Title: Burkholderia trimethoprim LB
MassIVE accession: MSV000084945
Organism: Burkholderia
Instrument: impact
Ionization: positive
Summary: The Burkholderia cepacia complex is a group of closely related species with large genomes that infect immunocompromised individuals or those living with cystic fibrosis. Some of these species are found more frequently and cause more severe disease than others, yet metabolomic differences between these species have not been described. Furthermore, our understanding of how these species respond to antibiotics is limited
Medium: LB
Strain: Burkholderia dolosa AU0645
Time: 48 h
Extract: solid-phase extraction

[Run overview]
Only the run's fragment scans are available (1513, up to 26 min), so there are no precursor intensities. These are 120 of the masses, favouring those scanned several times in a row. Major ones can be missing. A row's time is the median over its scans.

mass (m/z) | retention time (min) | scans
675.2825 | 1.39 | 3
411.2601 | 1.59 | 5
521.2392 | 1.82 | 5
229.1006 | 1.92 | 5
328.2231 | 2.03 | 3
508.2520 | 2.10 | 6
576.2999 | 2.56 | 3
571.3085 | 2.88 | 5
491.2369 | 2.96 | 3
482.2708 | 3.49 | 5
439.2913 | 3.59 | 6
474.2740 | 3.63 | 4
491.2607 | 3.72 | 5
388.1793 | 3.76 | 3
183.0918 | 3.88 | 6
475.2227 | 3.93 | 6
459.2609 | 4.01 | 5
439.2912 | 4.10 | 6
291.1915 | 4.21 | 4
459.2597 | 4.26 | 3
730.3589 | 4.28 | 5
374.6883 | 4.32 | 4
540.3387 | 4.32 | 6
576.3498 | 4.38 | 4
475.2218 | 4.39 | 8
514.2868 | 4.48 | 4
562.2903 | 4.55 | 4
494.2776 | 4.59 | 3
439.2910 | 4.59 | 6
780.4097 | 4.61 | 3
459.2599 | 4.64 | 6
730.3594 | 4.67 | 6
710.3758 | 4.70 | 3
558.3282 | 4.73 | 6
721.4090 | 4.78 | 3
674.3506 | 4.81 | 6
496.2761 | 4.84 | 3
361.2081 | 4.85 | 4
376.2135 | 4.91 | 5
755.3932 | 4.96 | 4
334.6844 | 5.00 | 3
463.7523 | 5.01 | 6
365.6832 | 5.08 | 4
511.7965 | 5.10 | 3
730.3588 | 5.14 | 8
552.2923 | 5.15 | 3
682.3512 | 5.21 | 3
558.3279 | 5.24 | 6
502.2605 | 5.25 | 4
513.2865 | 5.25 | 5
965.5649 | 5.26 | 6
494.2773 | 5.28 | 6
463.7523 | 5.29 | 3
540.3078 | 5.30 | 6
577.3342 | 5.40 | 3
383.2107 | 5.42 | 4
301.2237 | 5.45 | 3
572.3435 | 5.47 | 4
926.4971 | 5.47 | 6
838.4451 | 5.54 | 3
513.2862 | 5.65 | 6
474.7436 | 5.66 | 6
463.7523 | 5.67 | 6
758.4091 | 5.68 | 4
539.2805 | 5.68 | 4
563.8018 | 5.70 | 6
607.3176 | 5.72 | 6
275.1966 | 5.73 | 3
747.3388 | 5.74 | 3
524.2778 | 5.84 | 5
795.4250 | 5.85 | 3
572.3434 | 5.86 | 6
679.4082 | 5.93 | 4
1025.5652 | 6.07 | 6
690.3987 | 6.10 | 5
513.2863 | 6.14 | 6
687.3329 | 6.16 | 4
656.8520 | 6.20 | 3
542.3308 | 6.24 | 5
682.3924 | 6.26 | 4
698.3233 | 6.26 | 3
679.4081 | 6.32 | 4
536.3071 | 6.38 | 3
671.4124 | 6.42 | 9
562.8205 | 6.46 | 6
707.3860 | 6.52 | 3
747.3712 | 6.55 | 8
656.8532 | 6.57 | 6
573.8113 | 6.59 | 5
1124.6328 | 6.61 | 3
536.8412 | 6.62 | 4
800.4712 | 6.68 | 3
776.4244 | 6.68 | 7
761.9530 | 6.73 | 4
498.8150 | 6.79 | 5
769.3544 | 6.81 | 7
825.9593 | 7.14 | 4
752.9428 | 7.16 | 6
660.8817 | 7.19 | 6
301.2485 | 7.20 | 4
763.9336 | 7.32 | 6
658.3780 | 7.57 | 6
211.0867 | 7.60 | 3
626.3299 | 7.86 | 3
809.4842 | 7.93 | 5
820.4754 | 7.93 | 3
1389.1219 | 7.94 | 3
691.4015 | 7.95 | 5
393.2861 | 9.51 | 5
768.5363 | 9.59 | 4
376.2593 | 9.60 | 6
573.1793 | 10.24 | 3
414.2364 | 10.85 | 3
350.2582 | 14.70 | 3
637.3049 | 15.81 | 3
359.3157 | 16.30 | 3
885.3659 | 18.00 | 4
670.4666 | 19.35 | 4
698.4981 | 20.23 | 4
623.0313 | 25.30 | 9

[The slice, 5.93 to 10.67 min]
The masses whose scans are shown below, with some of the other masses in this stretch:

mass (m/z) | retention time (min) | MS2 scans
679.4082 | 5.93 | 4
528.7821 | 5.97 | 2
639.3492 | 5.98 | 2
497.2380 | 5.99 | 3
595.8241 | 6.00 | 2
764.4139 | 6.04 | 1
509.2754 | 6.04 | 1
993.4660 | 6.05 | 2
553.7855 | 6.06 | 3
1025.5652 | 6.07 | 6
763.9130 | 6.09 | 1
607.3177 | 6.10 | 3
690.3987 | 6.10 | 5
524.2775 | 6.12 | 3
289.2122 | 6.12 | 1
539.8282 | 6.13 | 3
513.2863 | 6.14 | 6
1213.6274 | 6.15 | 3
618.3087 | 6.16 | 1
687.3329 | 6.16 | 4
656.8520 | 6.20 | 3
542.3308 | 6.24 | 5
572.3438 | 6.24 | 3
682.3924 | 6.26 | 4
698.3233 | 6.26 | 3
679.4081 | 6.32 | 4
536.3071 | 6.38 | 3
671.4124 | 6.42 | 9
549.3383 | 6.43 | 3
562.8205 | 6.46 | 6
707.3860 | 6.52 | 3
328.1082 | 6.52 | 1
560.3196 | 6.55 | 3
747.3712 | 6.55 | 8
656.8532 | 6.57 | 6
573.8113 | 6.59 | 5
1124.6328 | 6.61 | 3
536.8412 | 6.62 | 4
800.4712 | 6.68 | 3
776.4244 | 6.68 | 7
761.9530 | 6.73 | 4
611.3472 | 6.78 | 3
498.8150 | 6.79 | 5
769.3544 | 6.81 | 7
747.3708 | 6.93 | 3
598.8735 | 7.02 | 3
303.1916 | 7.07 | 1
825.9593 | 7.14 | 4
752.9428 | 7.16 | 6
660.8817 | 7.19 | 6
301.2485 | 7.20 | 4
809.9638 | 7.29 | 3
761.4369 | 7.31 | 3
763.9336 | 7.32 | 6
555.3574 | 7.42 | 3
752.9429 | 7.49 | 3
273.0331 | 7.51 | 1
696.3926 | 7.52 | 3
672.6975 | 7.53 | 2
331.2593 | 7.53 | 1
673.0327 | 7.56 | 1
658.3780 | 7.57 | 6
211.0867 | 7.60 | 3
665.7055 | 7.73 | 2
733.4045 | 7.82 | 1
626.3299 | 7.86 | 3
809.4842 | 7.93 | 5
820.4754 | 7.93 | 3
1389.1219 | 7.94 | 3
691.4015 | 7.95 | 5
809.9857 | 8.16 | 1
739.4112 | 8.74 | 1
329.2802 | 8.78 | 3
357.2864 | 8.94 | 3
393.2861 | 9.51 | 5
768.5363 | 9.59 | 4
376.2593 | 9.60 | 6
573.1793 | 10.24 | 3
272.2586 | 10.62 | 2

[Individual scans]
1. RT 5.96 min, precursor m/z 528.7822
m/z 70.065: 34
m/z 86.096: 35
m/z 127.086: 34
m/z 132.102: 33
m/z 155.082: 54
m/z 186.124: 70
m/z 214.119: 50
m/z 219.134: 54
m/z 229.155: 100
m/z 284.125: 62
Fragments with one fitting formula: 155.082 C7H11N2O2+, 132.102 C6H14NO2+, 86.096 C5H12N+, 70.065 C4H8N+.

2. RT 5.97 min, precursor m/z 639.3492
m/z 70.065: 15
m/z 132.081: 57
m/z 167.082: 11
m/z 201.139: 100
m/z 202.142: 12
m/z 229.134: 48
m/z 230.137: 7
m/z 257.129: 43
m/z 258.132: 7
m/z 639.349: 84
Ion C33H47N6O7+, likely [M+H]+ of C33H46N6O7; structure open. Estimated probability 0.72.
Annotated peaks:
  m/z 70.065 C4H8N+
  m/z 132.081 C9H10N+
  m/z 167.082 C8H11N2O2+
  m/z 201.139 C13H17N2+
  m/z 229.134 C14H17N2O+
  m/z 257.129 C15H17N2O2+

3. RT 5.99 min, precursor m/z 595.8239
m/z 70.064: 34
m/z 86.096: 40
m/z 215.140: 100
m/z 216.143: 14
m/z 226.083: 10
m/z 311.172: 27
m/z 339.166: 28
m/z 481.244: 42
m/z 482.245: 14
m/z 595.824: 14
Fragments with one fitting formula: 86.096 C5H12N+.

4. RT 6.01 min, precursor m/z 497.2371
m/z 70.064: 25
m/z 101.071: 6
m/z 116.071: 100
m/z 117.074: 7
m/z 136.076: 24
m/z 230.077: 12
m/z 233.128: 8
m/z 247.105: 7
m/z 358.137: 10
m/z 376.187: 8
Fragments with one fitting formula: 136.076 C8H10NO+, 116.071 C5H10NO2+, 101.071 C4H9N2O+.

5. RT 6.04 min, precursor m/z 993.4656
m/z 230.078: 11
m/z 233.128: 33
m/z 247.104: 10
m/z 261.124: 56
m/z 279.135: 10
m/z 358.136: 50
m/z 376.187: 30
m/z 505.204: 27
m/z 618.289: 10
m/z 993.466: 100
Ion C47H65N10O14+, likely [M+H]+ of C47H64N10O14; structure open. Estimated probability 0.70.
Annotated peaks:
  m/z 233.128 C13H17N2O2+
  m/z 261.124 C14H17N2O3+
  m/z 993.466 C47H65N10O14+ precursor

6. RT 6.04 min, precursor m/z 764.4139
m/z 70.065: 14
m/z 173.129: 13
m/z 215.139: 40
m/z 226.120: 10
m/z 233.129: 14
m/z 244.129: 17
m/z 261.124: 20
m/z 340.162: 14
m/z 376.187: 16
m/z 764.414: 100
Fragments with one fitting formula: 173.129 C8H17N2O2+, 70.065 C4H8N+.

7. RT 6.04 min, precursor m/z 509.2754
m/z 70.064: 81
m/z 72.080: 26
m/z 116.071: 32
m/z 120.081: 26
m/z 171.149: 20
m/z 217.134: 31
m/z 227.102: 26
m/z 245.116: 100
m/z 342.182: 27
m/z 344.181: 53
Fragments with one fitting formula: 171.149 C9H19N2O+, 116.071 C5H10NO2+, 72.080 C4H10N+.

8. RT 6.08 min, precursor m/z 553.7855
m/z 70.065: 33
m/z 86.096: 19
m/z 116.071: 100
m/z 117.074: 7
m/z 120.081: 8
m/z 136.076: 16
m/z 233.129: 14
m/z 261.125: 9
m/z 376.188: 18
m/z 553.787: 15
Fragments with one fitting formula: 116.071 C5H10NO2+, 86.096 C5H12N+, 70.065 C4H8N+.

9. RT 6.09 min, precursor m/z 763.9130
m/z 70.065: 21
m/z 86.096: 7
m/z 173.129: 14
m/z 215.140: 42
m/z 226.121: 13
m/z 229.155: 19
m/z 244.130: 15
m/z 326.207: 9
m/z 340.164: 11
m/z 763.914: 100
Fragments with one fitting formula: 173.129 C8H17N2O2+, 86.096 C5H12N+, 70.065 C4H8N+.

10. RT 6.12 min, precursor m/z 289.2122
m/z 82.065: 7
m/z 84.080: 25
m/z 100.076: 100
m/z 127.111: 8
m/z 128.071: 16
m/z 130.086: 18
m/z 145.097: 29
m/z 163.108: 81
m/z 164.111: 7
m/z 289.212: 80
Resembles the [M+H]+ spectrum of Lys-C8:0 (CCCCCCCC(=O)NC(CCCCN)C(=O)O, m/z 273.2173); the precursor differs by +O. Ion C14H29N2O4+, neutral C14H28N2O4. The link is tentative.
Annotated peaks:
  m/z 84.080 C5H10N+
  m/z 100.076 C5H10NO+ (loss of C9H19NO3)
  m/z 127.111 C8H15O+ (loss of C6H14N2O3)
  m/z 128.071 C6H10NO2+ (loss of C8H19NO2)
  m/z 130.086 C6H12NO2+ (loss of C8H17NO2)
  m/z 145.097 C6H13N2O2+ (loss of C8H16O2)
  m/z 163.108 C6H15N2O3+ (loss of C8H14O)
  m/z 289.212 C14H29N2O4+ precursor

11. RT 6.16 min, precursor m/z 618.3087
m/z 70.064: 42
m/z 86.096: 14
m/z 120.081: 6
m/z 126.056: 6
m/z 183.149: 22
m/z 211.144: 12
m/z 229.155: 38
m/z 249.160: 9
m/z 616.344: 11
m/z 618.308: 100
Fragments with one fitting formula: 86.096 C5H12N+, 70.064 C4H8N+.

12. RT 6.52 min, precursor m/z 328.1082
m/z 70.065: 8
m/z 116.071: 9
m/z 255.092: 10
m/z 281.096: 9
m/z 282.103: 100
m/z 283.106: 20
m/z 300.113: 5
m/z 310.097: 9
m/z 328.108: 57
Ion C20H14N3O2+, likely [M+H]+ of C20H13N3O2; structure open. Estimated probability 0.97.
Annotated peaks:
  m/z 255.092 C18H11N2+ (loss of C2H3NO2)
  m/z 282.103 C19H12N3+ (loss of CH2O2)
  m/z 300.113 C19H14N3O+ (loss of CO)
  m/z 310.097 C20H12N3O+ (loss of H2O)
  m/z 328.108 C20H14N3O2+ precursor
Structure candidates for C20H13N3O2 [M+H]+, most likely first:
  1-(1H-indol-3-yl)-9H-pyrido[3,4-b]indole-3-carboxylic acid, O=C(O)c1cc2c([nH]c3ccccc32)c(-c2c[nH]c3ccccc23)n1, p=45%
  Bisindolylmaleimide, O=C1N=C(O)C(c2c[nH]c3ccccc23)=C1c1c[nH]c2ccccc12, p=7%
  5,8-diphenylpyrido[3,4-d]pyridazine-7-carboxylic acid, O=C(O)c1nc(-c2ccccc2)c2cnncc2c1-c1ccccc1, p=5%
  O=C1NC(O)c2c1c1c3ccccc3[nH]c1c1[nH]c3ccccc3c21, p=3%
  none of these, p=40%

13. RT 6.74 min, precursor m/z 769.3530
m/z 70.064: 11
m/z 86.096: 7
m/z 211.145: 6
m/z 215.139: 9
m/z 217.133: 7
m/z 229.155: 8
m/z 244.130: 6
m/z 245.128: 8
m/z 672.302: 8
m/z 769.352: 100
Ion C39H50N6NaO9+, likely [M+Na]+ of C39H50N6O9; structure open. Estimated probability 0.91. Class: Polypeptides. This ion alone may not settle the call.
Annotated peaks:
  m/z 86.096 C5H12N+
  m/z 215.139 C10H19N2O3+
  m/z 217.133 C13H17N2O+
  m/z 229.155 C11H21N2O3+
  m/z 244.130 C13H19NNaO2+
  m/z 245.128 C14H17N2O2+
  m/z 769.352 C39H50N6NaO9+ precursor

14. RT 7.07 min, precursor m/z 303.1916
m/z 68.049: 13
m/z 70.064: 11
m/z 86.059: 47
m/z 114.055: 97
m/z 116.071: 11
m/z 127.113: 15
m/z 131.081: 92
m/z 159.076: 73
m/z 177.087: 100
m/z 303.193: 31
Ion C14H27N2O5+, likely [M+H]+ of C14H26N2O5; structure open. Estimated probability 0.86. Class: Carboxylic acids and derivatives.
Annotated peaks:
  m/z 68.049 C4H6N+
  m/z 70.064 C4H8N+
  m/z 86.059 C4H8NO+
  m/z 114.055 C5H8NO2+ (loss of C9H19NO3)
  m/z 116.071 C5H10NO2+ (loss of C9H17NO3)
  m/z 127.113 C8H15O+ (loss of C6H12N2O4)
  m/z 131.081 C5H11N2O2+ (loss of C9H16O3)
  m/z 159.076 C6H11N2O3+ (loss of C8H16O2)
  m/z 177.087 C6H13N2O4+ (loss of C8H14O)
  m/z 303.193 C14H27N2O5+ precursor

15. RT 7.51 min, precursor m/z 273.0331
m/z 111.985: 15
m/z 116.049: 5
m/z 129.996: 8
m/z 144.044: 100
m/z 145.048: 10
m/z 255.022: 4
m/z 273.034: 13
Likely Indolokine A5, O=C(O)c1csc(C(=O)c2c[nH]c3ccccc23)n1 (C13H8N2O3S, [M+H]+). Estimated probability 0.74. Class: Indoles and derivatives.
Annotated peaks:
  m/z 111.985 C4H2NOS+ (loss of C9H7NO2)
  m/z 116.049 C8H6N+ (*c1c[nH]c2ccccc12)
  m/z 129.996 C4H4NO2S+ (*c1nc(C(=O)O)cs1)
  m/z 144.044 C9H6NO+ (*C(=O)c1c[nH]c2ccccc12)
  m/z 255.022 C13H7N2O2S+ (loss of H2O)
  m/z 273.034 C13H9N2O3S+ precursor
Structure candidates for C13H8N2O3S [M+H]+, most likely first:
  Indolokine A5, O=C(O)c1csc(C(=O)c2c[nH]c3ccccc23)n1, p=74%
  1H-indole-3-carbonyl 1,3-thiazole-4-carboxylate, O=C(OC(=O)c1c[nH]c2ccccc12)c1cscn1, p=3%
  none of these, p=23%

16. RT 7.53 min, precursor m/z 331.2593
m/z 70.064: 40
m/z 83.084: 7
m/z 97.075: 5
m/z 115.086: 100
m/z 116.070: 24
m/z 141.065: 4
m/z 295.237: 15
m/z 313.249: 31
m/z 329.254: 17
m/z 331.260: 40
Tentatively 3-hydroxylauroyl ornithine, CCCCCCCCCC(O)CC(=O)NC(CCCN)C(=O)O or a related isomer (C17H34N2O4, [M+H]+). Estimated probability 0.60. Class: Carboxylic acids and derivatives.
Annotated peaks:
  m/z 97.075 C5H9N2+
  m/z 115.086 C5H11N2O+
  m/z 116.070 C5H10NO2+
  m/z 295.237 C17H31N2O2+ (loss of 2 H2O)
  m/z 313.249 C17H33N2O3+ (loss of H2O)

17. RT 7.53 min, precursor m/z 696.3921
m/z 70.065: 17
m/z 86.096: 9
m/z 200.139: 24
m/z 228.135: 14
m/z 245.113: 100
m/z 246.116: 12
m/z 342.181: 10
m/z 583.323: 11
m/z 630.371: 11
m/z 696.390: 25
Fragments with one fitting formula: 86.096 C5H12N+, 70.065 C4H8N+.

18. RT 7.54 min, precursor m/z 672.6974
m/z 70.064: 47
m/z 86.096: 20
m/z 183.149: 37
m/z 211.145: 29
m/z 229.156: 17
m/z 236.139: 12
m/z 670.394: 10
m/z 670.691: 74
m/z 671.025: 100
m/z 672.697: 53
Fragments with one fitting formula: 86.096 C5H12N+.

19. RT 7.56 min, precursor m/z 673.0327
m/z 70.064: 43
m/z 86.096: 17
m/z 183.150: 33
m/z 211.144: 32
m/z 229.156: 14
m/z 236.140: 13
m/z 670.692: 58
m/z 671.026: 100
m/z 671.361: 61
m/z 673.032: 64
Fragments with one fitting formula: 86.096 C5H12N+, 70.064 C4H8N+.

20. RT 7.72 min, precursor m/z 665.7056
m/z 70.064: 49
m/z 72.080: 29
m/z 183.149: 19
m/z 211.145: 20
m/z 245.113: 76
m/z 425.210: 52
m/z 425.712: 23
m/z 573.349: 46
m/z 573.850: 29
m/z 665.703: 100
No annotation.

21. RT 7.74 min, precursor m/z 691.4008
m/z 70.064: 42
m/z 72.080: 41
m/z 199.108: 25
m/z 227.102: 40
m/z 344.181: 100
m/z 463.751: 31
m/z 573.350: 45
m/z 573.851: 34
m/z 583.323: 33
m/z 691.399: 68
Unknown.

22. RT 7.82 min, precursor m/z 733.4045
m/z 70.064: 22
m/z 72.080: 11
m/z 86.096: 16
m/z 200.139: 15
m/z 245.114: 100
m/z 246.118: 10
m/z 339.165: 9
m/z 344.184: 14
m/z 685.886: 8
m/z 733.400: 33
Fragments with one fitting formula: 72.080 C4H10N+.

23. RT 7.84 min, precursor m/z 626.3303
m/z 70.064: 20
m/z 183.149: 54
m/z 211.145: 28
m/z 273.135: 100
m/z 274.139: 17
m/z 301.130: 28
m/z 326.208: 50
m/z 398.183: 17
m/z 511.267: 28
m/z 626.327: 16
Ion C31H44N7O7+, likely [M+H]+ of C31H43N7O7; structure open. Estimated probability 0.82.
Annotated peaks:
  m/z 70.064 C4H8N+
  m/z 183.149 C10H19N2O+
  m/z 211.145 C11H19N2O2+
  m/z 273.135 C14H17N4O2+
  m/z 301.130 C15H17N4O3+
  m/z 398.183 C20H24N5O4+
  m/z 511.267 C26H35N6O5+ (loss of C5H9NO2)
  m/z 626.327 C31H44N7O7+ precursor

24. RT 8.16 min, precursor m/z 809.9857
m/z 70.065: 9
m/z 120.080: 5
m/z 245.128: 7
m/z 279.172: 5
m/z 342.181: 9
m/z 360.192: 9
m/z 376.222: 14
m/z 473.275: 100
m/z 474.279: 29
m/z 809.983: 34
Fragments with one fitting formula: 70.065 C4H8N+.

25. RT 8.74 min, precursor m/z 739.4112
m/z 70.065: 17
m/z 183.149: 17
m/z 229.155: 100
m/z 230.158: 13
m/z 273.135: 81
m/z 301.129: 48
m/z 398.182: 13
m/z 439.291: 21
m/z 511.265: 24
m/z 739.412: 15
Ion C37H55N8O8+, likely [M+H]+ of C37H54N8O8; structure open. Estimated probability 0.84. Class: Carboxylic acids and derivatives.
Annotated peaks:
  m/z 70.065 C4H8N+
  m/z 183.149 C10H19N2O+
  m/z 229.155 C11H21N2O3+
  m/z 273.135 C14H17N4O2+
  m/z 511.265 C26H35N6O5+
  m/z 739.412 C37H55N8O8+ precursor

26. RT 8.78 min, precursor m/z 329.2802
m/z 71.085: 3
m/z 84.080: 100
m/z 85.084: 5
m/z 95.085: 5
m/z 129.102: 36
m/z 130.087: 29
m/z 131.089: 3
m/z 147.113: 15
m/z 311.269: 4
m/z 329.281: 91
Tentatively Lauroyl Lysine, CCCCCCCCCCCC(=O)NCCCCC(N)C(=O)O or a related isomer (C18H36N2O3, [M+H]+). Estimated probability 0.63. Class: Carboxylic acids and derivatives.
Annotated peaks:
  m/z 84.080 C5H10N+
  m/z 95.085 C7H11+
  m/z 129.102 C6H13N2O+
  m/z 130.087 C6H12NO2+ (loss of C12H25NO)
  m/z 147.113 C6H15N2O2+ (loss of C12H22O)
  m/z 311.269 C18H35N2O2+ (loss of H2O)
  m/z 329.281 C18H37N2O3+ precursor

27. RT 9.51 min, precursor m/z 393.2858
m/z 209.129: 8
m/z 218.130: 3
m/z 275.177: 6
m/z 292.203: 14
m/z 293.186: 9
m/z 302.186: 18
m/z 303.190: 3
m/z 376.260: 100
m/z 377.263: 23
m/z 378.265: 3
[M+NH4]+ of C21H33N3O3; best candidate, uncertain: CC(C)(C)C(=O)Nc1cc(NC(=O)C(C)(C)C)cc(NC(=O)C(C)(C)C)c1. Estimated probability 0.67. Class: Benzene and substituted derivatives.
Annotated peaks:
  m/z 209.129 C11H17N2O2+ (loss of C10H20N2O)
  m/z 292.203 C16H26N3O2+ (loss of C5H11NO)
  m/z 293.186 C16H25N2O3+ (loss of C5H12N2)
  m/z 376.260 C21H34N3O3+ (loss of NH3)
Structure candidates for C21H33N3O3 [M+NH4]+, most likely first:
  CC(C)(C)C(=O)Nc1cc(NC(=O)C(C)(C)C)cc(NC(=O)C(C)(C)C)c1, p=67%
  N-[3,5-bis(2-methylbutanoylamino)phenyl]-2-methylbutanamide, CCC(C)C(=O)Nc1cc(NC(=O)C(C)CC)cc(NC(=O)C(C)CC)c1, p=5%
  none of these, p=28%

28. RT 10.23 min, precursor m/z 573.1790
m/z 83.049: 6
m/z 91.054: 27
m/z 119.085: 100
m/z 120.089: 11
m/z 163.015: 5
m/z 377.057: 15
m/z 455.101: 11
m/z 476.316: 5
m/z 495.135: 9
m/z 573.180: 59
Fragments with one fitting formula: 119.085 C9H11+, 91.054 C7H7+, 83.049 C5H7O+.

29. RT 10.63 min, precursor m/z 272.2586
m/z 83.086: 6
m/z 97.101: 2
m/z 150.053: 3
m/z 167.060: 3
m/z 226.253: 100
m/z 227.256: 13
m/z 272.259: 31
Tentatively 2-aminohexadecanoic acid, CCCCCCCCCCCCCCC(N)C(=O)O or a related isomer (C16H33NO2, [M+H]+). Estimated probability 0.53. Class: Carboxylic acids and derivatives.
Annotated peaks:
  m/z 83.086 C6H11+ (loss of C10H23NO2)
  m/z 226.253 C15H32N+ (loss of CH2O2)
  m/z 272.259 C16H34NO2+ precursor

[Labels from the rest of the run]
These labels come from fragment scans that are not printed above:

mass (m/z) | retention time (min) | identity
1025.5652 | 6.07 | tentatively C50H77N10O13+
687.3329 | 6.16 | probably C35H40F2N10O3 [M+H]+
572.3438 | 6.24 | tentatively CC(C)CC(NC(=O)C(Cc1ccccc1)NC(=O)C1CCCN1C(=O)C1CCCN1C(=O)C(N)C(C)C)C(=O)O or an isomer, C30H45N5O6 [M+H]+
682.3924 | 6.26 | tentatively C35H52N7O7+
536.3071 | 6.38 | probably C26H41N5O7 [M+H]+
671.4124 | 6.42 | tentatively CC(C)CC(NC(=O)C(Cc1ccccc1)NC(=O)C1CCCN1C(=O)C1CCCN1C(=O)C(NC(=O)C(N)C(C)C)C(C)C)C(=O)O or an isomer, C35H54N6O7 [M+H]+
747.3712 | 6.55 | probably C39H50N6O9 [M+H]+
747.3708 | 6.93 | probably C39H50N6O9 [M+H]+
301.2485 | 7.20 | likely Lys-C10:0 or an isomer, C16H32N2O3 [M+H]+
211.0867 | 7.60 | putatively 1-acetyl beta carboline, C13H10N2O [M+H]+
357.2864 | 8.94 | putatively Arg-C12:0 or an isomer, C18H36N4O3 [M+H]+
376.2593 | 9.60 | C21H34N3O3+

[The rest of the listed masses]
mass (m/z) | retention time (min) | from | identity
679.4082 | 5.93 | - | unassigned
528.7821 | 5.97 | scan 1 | unassigned
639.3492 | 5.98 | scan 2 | probably C33H46N6O7 [M+H]+
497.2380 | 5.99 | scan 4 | unassigned
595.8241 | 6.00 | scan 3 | unassigned
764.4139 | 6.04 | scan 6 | unassigned
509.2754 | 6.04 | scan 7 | unassigned
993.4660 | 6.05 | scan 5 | probably C47H64N10O14 [M+H]+
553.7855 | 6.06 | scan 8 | unassigned
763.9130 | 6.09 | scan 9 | unassigned
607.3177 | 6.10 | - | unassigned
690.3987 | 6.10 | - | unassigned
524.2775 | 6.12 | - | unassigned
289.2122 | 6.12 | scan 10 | probably C14H28N2O4 [M+H]+
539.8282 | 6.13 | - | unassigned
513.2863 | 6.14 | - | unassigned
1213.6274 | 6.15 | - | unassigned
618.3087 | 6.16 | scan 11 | unassigned
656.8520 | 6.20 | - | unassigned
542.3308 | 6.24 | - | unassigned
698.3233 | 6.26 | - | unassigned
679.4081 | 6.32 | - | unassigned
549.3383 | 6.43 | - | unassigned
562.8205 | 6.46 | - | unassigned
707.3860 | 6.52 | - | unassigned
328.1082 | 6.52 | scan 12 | probably C20H13N3O2 [M+H]+
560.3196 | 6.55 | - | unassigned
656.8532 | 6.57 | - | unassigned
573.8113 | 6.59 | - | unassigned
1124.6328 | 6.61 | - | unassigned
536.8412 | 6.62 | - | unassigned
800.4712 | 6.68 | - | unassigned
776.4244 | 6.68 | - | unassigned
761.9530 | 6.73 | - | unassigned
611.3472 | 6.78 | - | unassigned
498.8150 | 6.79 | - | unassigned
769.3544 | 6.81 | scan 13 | probably C39H50N6O9 [M+Na]+
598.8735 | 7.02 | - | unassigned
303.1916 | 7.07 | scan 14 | probably C14H26N2O5 [M+H]+
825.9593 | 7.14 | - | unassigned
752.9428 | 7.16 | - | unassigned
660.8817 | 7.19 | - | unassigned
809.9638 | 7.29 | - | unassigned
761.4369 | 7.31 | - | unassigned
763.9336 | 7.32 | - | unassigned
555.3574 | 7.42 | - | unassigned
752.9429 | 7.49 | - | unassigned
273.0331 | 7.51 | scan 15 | likely Indolokine A5, C13H8N2O3S [M+H]+
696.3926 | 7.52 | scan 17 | unassigned
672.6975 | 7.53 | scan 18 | unassigned
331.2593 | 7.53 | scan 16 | tentatively 3-hydroxylauroyl ornithine or an isomer, C17H34N2O4 [M+H]+
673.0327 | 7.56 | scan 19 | unassigned
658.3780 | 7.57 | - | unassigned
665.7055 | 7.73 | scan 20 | unassigned
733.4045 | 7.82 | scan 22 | unassigned
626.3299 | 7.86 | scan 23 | probably C31H43N7O7 [M+H]+
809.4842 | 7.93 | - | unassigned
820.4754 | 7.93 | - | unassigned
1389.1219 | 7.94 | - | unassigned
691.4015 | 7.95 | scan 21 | unassigned
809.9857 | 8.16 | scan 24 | unassigned
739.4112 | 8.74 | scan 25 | probably C37H54N8O8 [M+H]+
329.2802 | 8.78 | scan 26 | tentatively Lauroyl Lysine or an isomer, C18H36N2O3 [M+H]+
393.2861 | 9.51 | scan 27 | tentatively CC(C)(C)C(=O)Nc1cc(NC(=O)C(C)(C)C)cc(NC(=O)C(C)(C)C)c1, C21H33N3O3 [M+NH4]+, usually a lab contaminant
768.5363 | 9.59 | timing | probably [2M+NH4]+ of the molecule that gives 393.2861 (C21H33N3O3), usually a lab contaminant
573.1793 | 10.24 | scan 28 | unassigned
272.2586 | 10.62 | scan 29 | tentatively 2-aminohexadecanoic acid or an isomer, C16H33NO2 [M+H]+

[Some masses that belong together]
- At 9.51 min, 2 masses probably come from one molecule, tentatively CC(C)(C)C(=O)Nc1cc(NC(=O)C(C)(C)C)cc(NC(=O)C(C)(C)C)c1 (C21H33N3O3), usually a lab contaminant: 393.2861 [M+NH4]+ and 768.5363 [2M+NH4]+.